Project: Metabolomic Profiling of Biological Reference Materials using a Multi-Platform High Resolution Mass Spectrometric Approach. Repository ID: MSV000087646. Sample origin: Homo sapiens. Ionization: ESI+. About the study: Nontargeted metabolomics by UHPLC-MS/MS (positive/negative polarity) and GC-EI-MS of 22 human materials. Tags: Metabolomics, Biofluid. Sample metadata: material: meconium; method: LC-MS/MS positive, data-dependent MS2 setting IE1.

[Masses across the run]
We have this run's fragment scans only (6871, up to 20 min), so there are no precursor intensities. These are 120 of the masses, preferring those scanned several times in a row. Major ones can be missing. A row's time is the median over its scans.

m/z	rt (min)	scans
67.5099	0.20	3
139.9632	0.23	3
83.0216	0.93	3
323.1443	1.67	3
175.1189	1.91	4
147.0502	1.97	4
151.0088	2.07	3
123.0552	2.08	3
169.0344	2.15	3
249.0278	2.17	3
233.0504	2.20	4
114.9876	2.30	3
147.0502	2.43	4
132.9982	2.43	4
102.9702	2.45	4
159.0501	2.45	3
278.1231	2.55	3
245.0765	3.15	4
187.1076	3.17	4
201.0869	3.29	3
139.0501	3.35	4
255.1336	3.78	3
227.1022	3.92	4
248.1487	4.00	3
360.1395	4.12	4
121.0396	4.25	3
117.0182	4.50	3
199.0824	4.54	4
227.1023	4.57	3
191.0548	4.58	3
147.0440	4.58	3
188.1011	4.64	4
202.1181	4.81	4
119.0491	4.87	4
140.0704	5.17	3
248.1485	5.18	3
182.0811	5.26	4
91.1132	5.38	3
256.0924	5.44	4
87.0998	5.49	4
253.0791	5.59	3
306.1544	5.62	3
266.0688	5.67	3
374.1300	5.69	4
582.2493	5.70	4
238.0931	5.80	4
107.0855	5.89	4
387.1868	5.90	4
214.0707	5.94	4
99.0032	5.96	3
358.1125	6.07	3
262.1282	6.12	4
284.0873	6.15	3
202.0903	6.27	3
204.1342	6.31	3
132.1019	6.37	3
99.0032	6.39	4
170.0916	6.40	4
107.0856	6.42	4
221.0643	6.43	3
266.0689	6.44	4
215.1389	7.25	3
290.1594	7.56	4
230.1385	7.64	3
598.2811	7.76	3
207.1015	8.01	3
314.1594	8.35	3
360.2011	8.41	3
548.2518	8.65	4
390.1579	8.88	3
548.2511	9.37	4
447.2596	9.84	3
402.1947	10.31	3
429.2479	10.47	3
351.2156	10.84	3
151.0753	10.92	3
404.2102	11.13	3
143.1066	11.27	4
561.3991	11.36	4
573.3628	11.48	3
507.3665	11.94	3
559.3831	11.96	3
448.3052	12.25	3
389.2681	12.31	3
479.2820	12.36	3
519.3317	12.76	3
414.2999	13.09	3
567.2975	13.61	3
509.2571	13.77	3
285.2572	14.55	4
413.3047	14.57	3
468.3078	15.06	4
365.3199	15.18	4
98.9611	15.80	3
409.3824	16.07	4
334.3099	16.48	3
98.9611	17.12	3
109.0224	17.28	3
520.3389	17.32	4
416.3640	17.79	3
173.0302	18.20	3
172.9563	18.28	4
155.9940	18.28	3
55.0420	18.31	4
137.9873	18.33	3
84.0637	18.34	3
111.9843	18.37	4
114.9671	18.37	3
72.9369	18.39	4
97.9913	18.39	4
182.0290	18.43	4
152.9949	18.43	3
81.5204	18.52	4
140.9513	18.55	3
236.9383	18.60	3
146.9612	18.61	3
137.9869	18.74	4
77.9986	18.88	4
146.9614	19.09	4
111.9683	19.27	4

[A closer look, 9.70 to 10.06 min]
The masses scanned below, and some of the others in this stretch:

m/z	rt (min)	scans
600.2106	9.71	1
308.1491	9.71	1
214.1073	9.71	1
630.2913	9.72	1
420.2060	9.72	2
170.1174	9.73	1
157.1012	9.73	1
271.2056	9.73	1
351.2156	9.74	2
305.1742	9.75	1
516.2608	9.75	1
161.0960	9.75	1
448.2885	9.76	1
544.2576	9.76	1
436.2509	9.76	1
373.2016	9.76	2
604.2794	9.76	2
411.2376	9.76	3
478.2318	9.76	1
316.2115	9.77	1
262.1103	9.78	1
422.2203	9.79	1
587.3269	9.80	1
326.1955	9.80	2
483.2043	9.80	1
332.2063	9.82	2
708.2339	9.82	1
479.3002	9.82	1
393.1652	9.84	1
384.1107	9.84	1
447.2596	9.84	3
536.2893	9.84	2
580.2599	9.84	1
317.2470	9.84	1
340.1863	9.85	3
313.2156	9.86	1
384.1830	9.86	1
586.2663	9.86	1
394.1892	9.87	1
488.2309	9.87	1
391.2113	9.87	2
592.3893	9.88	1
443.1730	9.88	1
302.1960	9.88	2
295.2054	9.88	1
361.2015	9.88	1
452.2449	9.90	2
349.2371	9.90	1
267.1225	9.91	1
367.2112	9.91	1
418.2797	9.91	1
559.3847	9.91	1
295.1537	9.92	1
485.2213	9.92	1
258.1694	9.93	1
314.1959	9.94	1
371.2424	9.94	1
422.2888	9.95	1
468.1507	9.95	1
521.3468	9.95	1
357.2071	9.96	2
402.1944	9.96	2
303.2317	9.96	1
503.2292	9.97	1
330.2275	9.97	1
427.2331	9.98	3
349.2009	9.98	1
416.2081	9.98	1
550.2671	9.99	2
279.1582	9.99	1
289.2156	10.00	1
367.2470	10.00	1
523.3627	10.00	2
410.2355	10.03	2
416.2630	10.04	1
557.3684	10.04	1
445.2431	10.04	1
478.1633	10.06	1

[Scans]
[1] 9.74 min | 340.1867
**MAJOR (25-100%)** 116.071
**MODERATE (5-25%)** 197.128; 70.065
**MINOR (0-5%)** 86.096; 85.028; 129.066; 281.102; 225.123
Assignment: Tentatively CCC(C)C(NC(=O)C1CCC(=O)N1)C(=O)N1CCCC1C(=O)O or a related isomer (C16H25N3O5, [M+H]+).
Peak formulas, by exact mass:
  197.128 C10H17N2O2+
  116.071 C5H10NO2+
  86.096 C5H12N+
  70.065 C4H8N+

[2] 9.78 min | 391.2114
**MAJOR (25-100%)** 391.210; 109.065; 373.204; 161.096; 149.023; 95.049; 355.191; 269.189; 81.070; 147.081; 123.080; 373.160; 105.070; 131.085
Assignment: Ion C22H31O6+, likely [M+H]+ of C22H30O6; structure open.
Peak formulas, by exact mass:
  391.210 C22H31O6+ precursor
  355.191 C22H27O4+ (loss of 2 H2O)
  269.189 C19H25O+
  161.096 C11H13O+
  149.023 C8H5O3+
  147.081 C10H11O+
  131.085 C10H11+
  123.080 C8H11O+
  109.065 C7H9O+
  105.070 C8H9+
  95.049 C6H7O+
  81.070 C6H9+

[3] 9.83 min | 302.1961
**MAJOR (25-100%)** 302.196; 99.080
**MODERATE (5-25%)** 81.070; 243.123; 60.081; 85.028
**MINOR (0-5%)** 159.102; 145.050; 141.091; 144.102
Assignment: Ion C15H28NO5+, likely [M+H]+ of C15H27NO5; structure open.
Peak formulas, by exact mass:
  302.196 C15H28NO5+ precursor
  243.123 C12H19O5+ (loss of C3H9N)
  159.102 C8H15O3+
  145.050 C6H9O4+
  141.091 C8H13O2+
  99.080 C6H11O+
  85.028 C4H5O2+
  81.070 C6H9+
  60.081 C3H10N+
Candidates for C15H27NO5 [M+H]+, with the chance of each:
  0.12 CC1CCCC(CC(=O)OC(CC(=O)[O-])C[N+](C)(C)C)O1 (in silico)
  0.03 CCC1CCC(CC(=O)OC(CC(=O)[O-])C[N+](C)(C)C)O1 (in silico)
  0.85 not listed

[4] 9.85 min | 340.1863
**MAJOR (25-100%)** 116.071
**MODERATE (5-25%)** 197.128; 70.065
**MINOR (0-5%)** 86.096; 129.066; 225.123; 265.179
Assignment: Tentatively CCC(C)C(NC(=O)C1CCC(=O)N1)C(=O)N1CCCC1C(=O)O or a related isomer (C16H25N3O5, [M+H]+).
Peak formulas, by exact mass:
  197.128 C10H17N2O2+
  116.071 C5H10NO2+
  86.096 C5H12N+
  70.065 C4H8N+

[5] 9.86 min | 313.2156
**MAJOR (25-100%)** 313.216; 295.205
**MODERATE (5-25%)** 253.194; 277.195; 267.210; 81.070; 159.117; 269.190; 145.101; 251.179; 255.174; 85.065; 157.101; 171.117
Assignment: Ion formula C21H29O2+; adduct and structure open.
Peak formulas, by exact mass:
  313.216 C21H29O2+ precursor
  295.205 C21H27O+ (loss of H2O)
  277.195 C21H25+ (loss of 2 H2O)
  269.190 C19H25O+ (loss of C2H4O)
  267.210 C20H27+ (loss of CH2O2)
  255.174 C18H23O+ (loss of C3H6O)
  253.194 C19H25+ (loss of C2H4O2)
  251.179 C19H23+ (loss of C2H6O2)
  171.117 C13H15+
  159.117 C12H15+
  157.101 C12H13+
  145.101 C11H13+
  85.065 C5H9O+
  81.070 C6H9+

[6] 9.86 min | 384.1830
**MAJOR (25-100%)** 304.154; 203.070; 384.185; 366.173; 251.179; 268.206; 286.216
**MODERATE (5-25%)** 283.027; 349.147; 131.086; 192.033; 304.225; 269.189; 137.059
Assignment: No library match. Tentative formulas, best first: C19H30NO5S+ 0.34. Mass differences fit H2O to 366.173, H2O + NH3 to 349.147. Fragments with one fitting formula: 131.086 C10H11+.

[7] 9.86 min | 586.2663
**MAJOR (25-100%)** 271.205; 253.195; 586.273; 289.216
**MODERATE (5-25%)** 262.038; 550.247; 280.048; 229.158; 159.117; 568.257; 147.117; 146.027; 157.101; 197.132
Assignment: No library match. Tentative formulas, best first: C28H44NO10S+ 0.45. Mass differences fit 2 H2O to 550.247. Fragments with one fitting formula: 159.117 C12H15+, 157.101 C12H13+, 147.117 C11H15+.

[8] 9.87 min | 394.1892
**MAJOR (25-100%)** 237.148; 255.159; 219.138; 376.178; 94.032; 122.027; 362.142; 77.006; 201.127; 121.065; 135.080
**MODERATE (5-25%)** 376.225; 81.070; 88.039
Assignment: Ion C17H32NO7S+, likely [M+H]+ of C17H31NO7S; structure open.
Peak formulas, by exact mass:
  376.178 C17H30NO6S+ (loss of H2O)
  255.159 C14H23O4+
  237.148 C14H21O3+
  219.138 C14H19O2+
  201.127 C14H17O+
  135.080 C9H11O+
  122.027 C3H8NO2S+
  121.065 C8H9O+
  94.032 C2H8NOS+
  88.039 C3H6NO2+
  81.070 C6H9+
  77.006 C2H5OS+

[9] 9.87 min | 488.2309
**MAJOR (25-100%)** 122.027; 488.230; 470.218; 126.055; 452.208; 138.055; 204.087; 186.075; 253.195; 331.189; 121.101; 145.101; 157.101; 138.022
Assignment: Tentative composition C23H38NO8S+.
Peak formulas, by exact mass:
  488.230 C23H38NO8S+ precursor
  331.189 C20H27O4+
  253.195 C19H25+
  204.087 C8H14NO5+
  186.075 C8H12NO4+
  157.101 C12H13+
  145.101 C11H13+
  138.055 C7H8NO2+
  138.022 C3H8NO3S+
  126.055 C6H8NO2+
  122.027 C3H8NO2S+
  121.101 C9H13+

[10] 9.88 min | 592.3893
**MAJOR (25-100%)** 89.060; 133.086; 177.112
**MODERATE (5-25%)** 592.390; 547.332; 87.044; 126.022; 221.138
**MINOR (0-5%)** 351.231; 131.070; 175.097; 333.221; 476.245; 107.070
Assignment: Ion C26H58NO13+, likely [M+NH4]+ of C26H54O13; structure open.
Peak formulas, by exact mass:
  592.390 C26H58NO13+ precursor
  547.332 C24H51O13+ (loss of C2H7N)
  221.138 C10H21O5+
  177.112 C8H17O4+
  133.086 C6H13O3+
  131.070 C6H11O3+
  89.060 C4H9O2+
  87.044 C4H7O2+
Candidates for C26H54O13 [M+NH4]+, with the chance of each:
  0.43 CCOCCOCCOCCOCCOCCOCCOCCOCCOCCOCCOCCOCCO
  0.05 OCCOCCOCCOCCOCCOCCCCOCCOCCOCCOCCOCCOCCO
  0.52 not listed

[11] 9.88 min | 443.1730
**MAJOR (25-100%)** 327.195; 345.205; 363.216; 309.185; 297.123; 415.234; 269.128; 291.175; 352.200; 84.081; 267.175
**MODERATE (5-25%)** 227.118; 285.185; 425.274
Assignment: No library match. Formula: undetermined. Mass differences fit SO3 to 363.216. Fragments with one fitting formula: 84.081 C5H10N+. Commonly read as 84.081 (lysine or pipecolate immonium), though other structures fit.

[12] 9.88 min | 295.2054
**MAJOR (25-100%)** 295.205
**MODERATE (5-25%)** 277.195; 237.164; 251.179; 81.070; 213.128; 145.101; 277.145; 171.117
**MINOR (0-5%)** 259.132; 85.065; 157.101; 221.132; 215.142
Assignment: Ion formula C21H27O+; adduct and structure open. Likely class: Steroids and steroid derivatives.
Peak formulas, by exact mass:
  295.205 C21H27O+ precursor
  277.195 C21H25+ (loss of H2O)
  251.179 C19H23+ (loss of C2H4O)
  237.164 C18H21+ (loss of C3H6O)
  221.132 C17H17+ (loss of C4H10O)
  215.142 C15H19O+ (loss of C6H8)
  213.128 C15H17O+ (loss of C6H10)
  171.117 C13H15+
  157.101 C12H13+
  145.101 C11H13+
  85.065 C5H9O+
  81.070 C6H9+

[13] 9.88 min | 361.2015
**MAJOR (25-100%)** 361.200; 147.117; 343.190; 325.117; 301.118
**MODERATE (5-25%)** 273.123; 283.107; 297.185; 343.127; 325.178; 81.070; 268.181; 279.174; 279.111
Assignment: Tentative composition C21H29O5+.
Peak formulas, by exact mass:
  361.200 C21H29O5+ precursor
  343.190 C21H27O4+ (loss of H2O)
  297.185 C20H25O2+ (loss of CH2O2 + H2O)
  279.174 C20H23O+
  268.181 C19H24O+•
  147.117 C11H15+
  81.070 C6H9+
Candidates for C21H28O5 [M+H]+, with the chance of each:
  0.14 Roxibolone, CC12C=C(C(=O)O)C(=O)C=C1CCC1C2C(O)CC2(C)C1CCC2(C)O
  0.06 21-hydroxy-3,20-dioxopregn-4-en-19-oic acid, CC12CCC3C(CCC4=CC(=O)CCC43C(=O)O)C1CCC2C(=O)CO
  0.80 not listed

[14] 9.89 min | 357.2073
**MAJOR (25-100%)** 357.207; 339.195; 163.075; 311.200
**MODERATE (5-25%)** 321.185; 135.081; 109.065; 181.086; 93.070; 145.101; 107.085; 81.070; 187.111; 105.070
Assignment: Tentative composition C22H29O4+.
Peak formulas, by exact mass:
  357.207 C22H29O4+ precursor
  339.195 C22H27O3+ (loss of H2O)
  321.185 C22H25O2+ (loss of 2 H2O)
  311.200 C21H27O2+ (loss of CH2O2)
  187.111 C13H15O+
  181.086 C10H13O3+
  163.075 C10H11O2+
  145.101 C11H13+
  135.081 C9H11O+
  109.065 C7H9O+
  107.085 C8H11+
  105.070 C8H9+
  93.070 C7H9+
  81.070 C6H9+

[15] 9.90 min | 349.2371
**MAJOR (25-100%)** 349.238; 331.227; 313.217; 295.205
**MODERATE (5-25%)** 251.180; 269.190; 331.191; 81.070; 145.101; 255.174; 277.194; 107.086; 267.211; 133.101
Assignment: Ion formula C21H33O4+; adduct and structure open.
Peak formulas, by exact mass:
  349.238 C21H33O4+ precursor
  331.227 C21H31O3+ (loss of H2O)
  313.217 C21H29O2+ (loss of 2 H2O)
  295.205 C21H27O+ (loss of 3 H2O)
  277.194 C21H25+
  269.190 C19H25O+
  267.211 C20H27+
  255.174 C18H23O+
  251.180 C19H23+
  145.101 C11H13+
  133.101 C10H13+
  107.086 C8H11+
  81.070 C6H9+

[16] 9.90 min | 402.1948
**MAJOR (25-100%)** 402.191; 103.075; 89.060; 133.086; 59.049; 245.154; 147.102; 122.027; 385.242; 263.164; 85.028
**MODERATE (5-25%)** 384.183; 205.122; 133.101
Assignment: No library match. Tentative formulas, best first: C19H32NO6S+ 0.50. If right, neutral C19H31NO6S, [M+H]+. Assuming C19H32NO6S+: fragment formulas: 384.183 C19H30NO5S+, 263.164 C16H23O3+, 245.154 C16H21O2+, 205.122 C13H17O2+, 147.102 C7H15O3+, 133.101 C10H13+, 133.086 C6H13O3+, 122.027 C3H8NO2S+, 103.075 C5H11O2+, 89.060 C4H9O2+, 85.028 C4H5O2+, 59.049 C3H7O+. Mass differences fit H2O to 384.183.

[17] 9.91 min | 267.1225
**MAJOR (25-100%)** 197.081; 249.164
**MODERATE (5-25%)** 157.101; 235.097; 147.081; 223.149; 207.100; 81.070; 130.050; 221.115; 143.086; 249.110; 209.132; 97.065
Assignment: Ion formula C14H19O5+; adduct and structure open.
Peak formulas, by exact mass:
  235.097 C13H15O4+ (loss of CH4O)
  197.081 C10H13O4+ (loss of C4H6O)
  157.101 C12H13+
  147.081 C10H11O+
  143.086 C11H11+
  97.065 C6H9O+
  81.070 C6H9+

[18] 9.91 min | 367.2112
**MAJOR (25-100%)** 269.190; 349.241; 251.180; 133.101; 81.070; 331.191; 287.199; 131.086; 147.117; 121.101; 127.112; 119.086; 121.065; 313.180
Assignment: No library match. Formula: undetermined. Mass differences fit 2 H2O to 331.191, 3 H2O to 313.180. Fragments with one fitting formula: 147.117 C11H15+, 133.101 C10H13+, 131.086 C10H11+, 127.112 C8H15O+, 121.101 C9H13+, 121.065 C8H9O+, 119.086 C9H11+, 81.070 C6H9+.

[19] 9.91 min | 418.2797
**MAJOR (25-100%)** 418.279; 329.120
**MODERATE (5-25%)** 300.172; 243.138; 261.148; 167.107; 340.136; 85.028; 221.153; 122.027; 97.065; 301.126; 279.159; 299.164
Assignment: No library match. Formula: undetermined. Fragments with one fitting formula: 97.065 C6H9O+, 85.028 C4H5O2+.

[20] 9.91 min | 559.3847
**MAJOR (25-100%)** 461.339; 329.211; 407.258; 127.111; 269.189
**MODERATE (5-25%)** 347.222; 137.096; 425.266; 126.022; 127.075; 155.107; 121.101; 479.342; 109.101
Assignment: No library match. Tentative formulas, best first: C31H51N4O5+ 0.10. Fragments with one fitting formula: 155.107 C9H15O2+, 137.096 C9H13O+, 127.111 C8H15O+, 127.075 C7H11O2+, 121.101 C9H13+, 109.101 C8H13+.

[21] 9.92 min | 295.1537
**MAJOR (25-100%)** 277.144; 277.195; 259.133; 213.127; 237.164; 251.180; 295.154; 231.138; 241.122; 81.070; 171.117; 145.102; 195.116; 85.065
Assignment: Ion formula C16H23O5+; adduct and structure open.
Peak formulas, by exact mass:
  295.154 C16H23O5+ precursor
  277.144 C16H21O4+ (loss of H2O)
  259.133 C16H19O3+ (loss of 2 H2O)
  241.122 C16H17O2+ (loss of 3 H2O)
  231.138 C15H19O2+ (loss of CH2O2 + H2O)
  213.127 C15H17O+
  195.116 C15H15+
  171.117 C13H15+
  145.102 C11H13+
  85.065 C5H9O+
  81.070 C6H9+

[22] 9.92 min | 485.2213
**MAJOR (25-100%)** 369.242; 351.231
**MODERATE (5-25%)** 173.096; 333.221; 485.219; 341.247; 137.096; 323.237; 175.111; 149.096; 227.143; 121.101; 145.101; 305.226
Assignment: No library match. Tentative formulas, best first: C25H33N4O4S+ 0.24. Fragments with one fitting formula: 149.096 C10H13O+, 145.101 C11H13+, 137.096 C9H13O+, 121.101 C9H13+.

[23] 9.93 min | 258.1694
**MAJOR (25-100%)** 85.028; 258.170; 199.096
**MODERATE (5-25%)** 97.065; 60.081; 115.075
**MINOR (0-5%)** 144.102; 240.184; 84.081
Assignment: Lipid: CAR 6:1 (C13H23NO4, [M+H]+).
Peak formulas, by exact mass:
  258.170 C13H24NO4+ precursor
  199.096 C10H15O4+ (loss of C3H9N)
  115.075 C6H11O2+
  97.065 C6H9O+
  85.028 C4H5O2+
  60.081 C3H10N+

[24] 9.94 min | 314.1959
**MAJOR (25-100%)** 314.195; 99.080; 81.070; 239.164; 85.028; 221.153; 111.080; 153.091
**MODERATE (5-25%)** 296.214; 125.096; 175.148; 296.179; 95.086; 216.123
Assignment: [M+H]+ of CAR 9:2;O, C16H27NO5 (rule-based lipid annotation). Only the carbons, unsaturation and extra oxygens of the chain are known.
Peak formulas, by exact mass:
  314.195 C16H28NO5+ precursor
  239.164 C14H23O3+ (loss of C2H5NO2)
  221.153 C14H21O2+ (loss of C2H7NO3)
  216.123 C10H18NO4+ (loss of C6H10O)
  175.148 C13H19+
  153.091 C9H13O2+
  125.096 C8H13O+
  111.080 C7H11O+
  99.080 C6H11O+
  95.086 C7H11+
  85.028 C4H5O2+
  81.070 C6H9+

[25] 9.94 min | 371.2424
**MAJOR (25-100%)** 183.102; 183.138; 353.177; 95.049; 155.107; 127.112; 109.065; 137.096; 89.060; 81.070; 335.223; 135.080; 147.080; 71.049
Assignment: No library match. Formula: undetermined. Mass differences fit 2 H2O to 335.223. Fragments with one fitting formula: 155.107 C9H15O2+, 137.096 C9H13O+, 135.080 C9H11O+, 127.112 C8H15O+, 109.065 C7H9O+, 95.049 C6H7O+, 89.060 C4H9O2+, 81.070 C6H9+, 71.049 C4H7O+. Commonly read as 89.060 (polyethylene glycol unit), though other structures fit.

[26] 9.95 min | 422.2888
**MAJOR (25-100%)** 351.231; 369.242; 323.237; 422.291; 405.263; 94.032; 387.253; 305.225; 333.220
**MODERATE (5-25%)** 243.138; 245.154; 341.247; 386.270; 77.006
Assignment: Ion formula C24H40NO5+; adduct and structure open.
Peak formulas, by exact mass:
  422.291 C24H40NO5+ precursor
  405.263 C24H37O5+ (loss of NH3)
  387.253 C24H35O4+ (loss of H2O + NH3)
  386.270 C24H36NO3+ (loss of 2 H2O)
  369.242 C24H33O3+ (loss of 2 H2O + NH3)
  351.231 C24H31O2+
  341.247 C23H33O2+
  333.220 C24H29O+
  323.237 C23H31O+
  305.225 C23H29+
  245.154 C16H21O2+

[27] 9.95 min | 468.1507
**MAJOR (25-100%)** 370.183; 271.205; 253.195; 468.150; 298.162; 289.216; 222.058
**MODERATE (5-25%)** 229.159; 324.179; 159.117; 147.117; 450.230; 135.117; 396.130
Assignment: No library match. Tentative formulas, best first: C22H30NO6S2+ 0.12. Fragments with one fitting formula: 159.117 C12H15+, 147.117 C11H15+, 135.117 C10H15+.

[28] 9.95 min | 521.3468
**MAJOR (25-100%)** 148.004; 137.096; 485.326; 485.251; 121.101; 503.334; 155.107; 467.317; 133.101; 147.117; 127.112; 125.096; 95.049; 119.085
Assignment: Ion formula C30H49O7+; adduct and structure open.
Peak formulas, by exact mass:
  485.326 C30H45O5+ (loss of 2 H2O)
  155.107 C9H15O2+
  147.117 C11H15+
  137.096 C9H13O+
  133.101 C10H13+
  127.112 C8H15O+
  125.096 C8H13O+
  121.101 C9H13+
  119.085 C9H11+
  95.049 C6H7O+

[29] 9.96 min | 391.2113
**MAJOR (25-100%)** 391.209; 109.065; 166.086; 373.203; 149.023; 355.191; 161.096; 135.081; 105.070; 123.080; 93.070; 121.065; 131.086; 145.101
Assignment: Ion C22H31O6+, likely [M+H]+ of C22H30O6; structure open.
Peak formulas, by exact mass:
  391.209 C22H31O6+ precursor
  355.191 C22H27O4+ (loss of 2 H2O)
  161.096 C11H13O+
  149.023 C8H5O3+
  145.101 C11H13+
  135.081 C9H11O+
  131.086 C10H11+
  123.080 C8H11O+
  121.065 C8H9O+
  109.065 C7H9O+
  105.070 C8H9+
  93.070 C7H9+

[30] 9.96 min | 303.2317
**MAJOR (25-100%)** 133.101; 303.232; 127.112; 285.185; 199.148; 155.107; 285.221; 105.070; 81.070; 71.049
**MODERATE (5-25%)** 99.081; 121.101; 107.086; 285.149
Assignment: Ion formula C20H31O2+; adduct and structure open.
Peak formulas, by exact mass:
  303.232 C20H31O2+ precursor
  285.221 C20H29O+ (loss of H2O)
  199.148 C15H19+
  155.107 C9H15O2+
  133.101 C10H13+
  127.112 C8H15O+
  121.101 C9H13+
  107.086 C8H11+
  105.070 C8H9+
  99.081 C6H11O+
  81.070 C6H9+
  71.049 C4H7O+

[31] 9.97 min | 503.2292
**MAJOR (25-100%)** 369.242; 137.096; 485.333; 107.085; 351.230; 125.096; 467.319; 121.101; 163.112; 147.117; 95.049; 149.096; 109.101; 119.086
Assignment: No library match. Formula: undetermined. Fragments with one fitting formula: 163.112 C11H15O+, 149.096 C10H13O+, 147.117 C11H15+, 137.096 C9H13O+, 125.096 C8H13O+, 121.101 C9H13+, 119.086 C9H11+, 109.101 C8H13+, 107.085 C8H11+, 95.049 C6H7O+.

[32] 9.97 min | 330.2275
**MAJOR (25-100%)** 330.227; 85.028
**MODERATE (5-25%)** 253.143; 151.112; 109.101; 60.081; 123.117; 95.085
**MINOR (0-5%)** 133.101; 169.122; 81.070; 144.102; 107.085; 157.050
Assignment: Lipid: CAR 10:1;O (C17H31NO5, [M+H]+).
Peak formulas, by exact mass:
  330.227 C17H32NO5+ precursor
  253.143 C14H21O4+
  169.122 C10H17O2+
  157.050 C7H9O4+
  151.112 C10H15O+
  144.102 C7H14NO2+
  133.101 C10H13+
  123.117 C9H15+
  109.101 C8H13+
  107.085 C8H11+
  95.085 C7H11+
  85.028 C4H5O2+
  81.070 C6H9+
  60.081 C3H10N+

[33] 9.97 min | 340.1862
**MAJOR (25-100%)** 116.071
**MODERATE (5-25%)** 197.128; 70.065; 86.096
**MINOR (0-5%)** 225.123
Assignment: Tentatively CCC(C)C(NC(=O)C1CCC(=O)N1)C(=O)N1CCCC1C(=O)O or a related isomer (C16H25N3O5, [M+H]+).
Peak formulas, by exact mass:
  197.128 C10H17N2O2+
  116.071 C5H10NO2+
  86.096 C5H12N+
  70.065 C4H8N+

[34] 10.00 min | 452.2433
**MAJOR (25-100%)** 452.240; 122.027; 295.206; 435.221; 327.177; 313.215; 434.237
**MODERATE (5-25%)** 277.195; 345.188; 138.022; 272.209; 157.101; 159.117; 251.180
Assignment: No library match. Formula: undetermined. Fragments with one fitting formula: 159.117 C12H15+, 157.101 C12H13+.

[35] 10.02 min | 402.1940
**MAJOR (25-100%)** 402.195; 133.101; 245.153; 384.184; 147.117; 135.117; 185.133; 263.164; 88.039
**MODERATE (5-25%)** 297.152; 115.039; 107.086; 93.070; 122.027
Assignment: Ion formula C19H32NO6S+; adduct and structure open.
Peak formulas, by exact mass:
  402.195 C19H32NO6S+ precursor
  384.184 C19H30NO5S+ (loss of H2O)
  297.152 C16H25O3S+
  263.164 C16H23O3+
  245.153 C16H21O2+
  185.133 C14H17+
  147.117 C11H15+
  135.117 C10H15+
  133.101 C10H13+
  122.027 C3H8NO2S+
  115.039 C5H7O3+
  107.086 C8H11+
  93.070 C7H9+
  88.039 C3H6NO2+

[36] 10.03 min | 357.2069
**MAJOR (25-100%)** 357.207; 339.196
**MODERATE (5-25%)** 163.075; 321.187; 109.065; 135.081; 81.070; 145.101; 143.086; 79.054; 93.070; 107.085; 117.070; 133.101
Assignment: Tentative composition C22H29O4+.
Peak formulas, by exact mass:
  357.207 C22H29O4+ precursor
  339.196 C22H27O3+ (loss of H2O)
  163.075 C10H11O2+
  145.101 C11H13+
  143.086 C11H11+
  135.081 C9H11O+
  133.101 C10H13+
  117.070 C9H9+
  109.065 C7H9O+
  107.085 C8H11+
  93.070 C7H9+
  81.070 C6H9+
  79.054 C6H7+

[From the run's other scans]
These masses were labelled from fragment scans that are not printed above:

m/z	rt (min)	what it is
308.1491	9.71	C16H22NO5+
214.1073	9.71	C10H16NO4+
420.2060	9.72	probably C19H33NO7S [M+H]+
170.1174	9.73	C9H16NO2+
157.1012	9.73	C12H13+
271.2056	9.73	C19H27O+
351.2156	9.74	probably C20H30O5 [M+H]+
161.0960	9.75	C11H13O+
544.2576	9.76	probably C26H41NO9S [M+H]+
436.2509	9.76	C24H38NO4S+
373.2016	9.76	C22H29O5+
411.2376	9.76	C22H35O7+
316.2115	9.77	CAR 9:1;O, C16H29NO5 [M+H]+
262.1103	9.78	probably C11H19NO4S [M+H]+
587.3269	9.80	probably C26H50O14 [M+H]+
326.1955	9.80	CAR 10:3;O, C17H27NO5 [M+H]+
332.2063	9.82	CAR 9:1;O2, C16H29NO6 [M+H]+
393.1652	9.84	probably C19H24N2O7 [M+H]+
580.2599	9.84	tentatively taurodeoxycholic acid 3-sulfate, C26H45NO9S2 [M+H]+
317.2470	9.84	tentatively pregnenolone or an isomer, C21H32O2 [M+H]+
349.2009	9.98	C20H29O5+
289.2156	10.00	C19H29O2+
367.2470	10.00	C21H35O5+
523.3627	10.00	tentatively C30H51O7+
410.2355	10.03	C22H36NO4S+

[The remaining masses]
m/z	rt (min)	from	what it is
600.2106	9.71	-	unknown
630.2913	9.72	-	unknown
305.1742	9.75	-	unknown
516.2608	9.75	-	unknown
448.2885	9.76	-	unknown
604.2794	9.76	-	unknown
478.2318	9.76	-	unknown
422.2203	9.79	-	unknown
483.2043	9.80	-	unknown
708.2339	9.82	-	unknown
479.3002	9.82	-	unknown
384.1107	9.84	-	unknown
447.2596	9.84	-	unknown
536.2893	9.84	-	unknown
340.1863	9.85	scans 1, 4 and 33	tentatively CCC(C)C(NC(=O)C1CCC(=O)N1)C(=O)N1CCCC1C(=O)O or an isomer, C16H25N3O5 [M+H]+
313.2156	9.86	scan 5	C21H29O2+
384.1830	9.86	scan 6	unknown
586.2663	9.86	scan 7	unknown
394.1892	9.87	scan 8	probably C17H31NO7S [M+H]+
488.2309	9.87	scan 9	tentatively C23H38NO8S+
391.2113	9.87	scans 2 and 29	probably C22H30O6 [M+H]+
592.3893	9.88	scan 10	probably C26H54O13 [M+NH4]+
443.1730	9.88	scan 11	unknown
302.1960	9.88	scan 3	probably C15H27NO5 [M+H]+
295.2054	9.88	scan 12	C21H27O+
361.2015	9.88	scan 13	tentatively C21H29O5+
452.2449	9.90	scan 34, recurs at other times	unknown (perhaps background, or a peak's tail)
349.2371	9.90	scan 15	C21H33O4+
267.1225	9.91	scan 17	C14H19O5+
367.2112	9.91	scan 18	unknown
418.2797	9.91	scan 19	unknown
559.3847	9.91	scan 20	unknown
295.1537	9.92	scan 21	C16H23O5+
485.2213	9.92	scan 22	unknown
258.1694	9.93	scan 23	CAR 6:1, C13H23NO4 [M+H]+
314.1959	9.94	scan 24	CAR 9:2;O, C16H27NO5 [M+H]+
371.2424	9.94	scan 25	unknown
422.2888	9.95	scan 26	C24H40NO5+
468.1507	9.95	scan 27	unknown
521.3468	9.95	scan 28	C30H49O7+
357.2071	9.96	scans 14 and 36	tentatively C22H29O4+
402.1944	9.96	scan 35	C19H32NO6S+
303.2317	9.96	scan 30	C20H31O2+
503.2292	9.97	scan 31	unknown
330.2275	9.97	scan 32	CAR 10:1;O, C17H31NO5 [M+H]+
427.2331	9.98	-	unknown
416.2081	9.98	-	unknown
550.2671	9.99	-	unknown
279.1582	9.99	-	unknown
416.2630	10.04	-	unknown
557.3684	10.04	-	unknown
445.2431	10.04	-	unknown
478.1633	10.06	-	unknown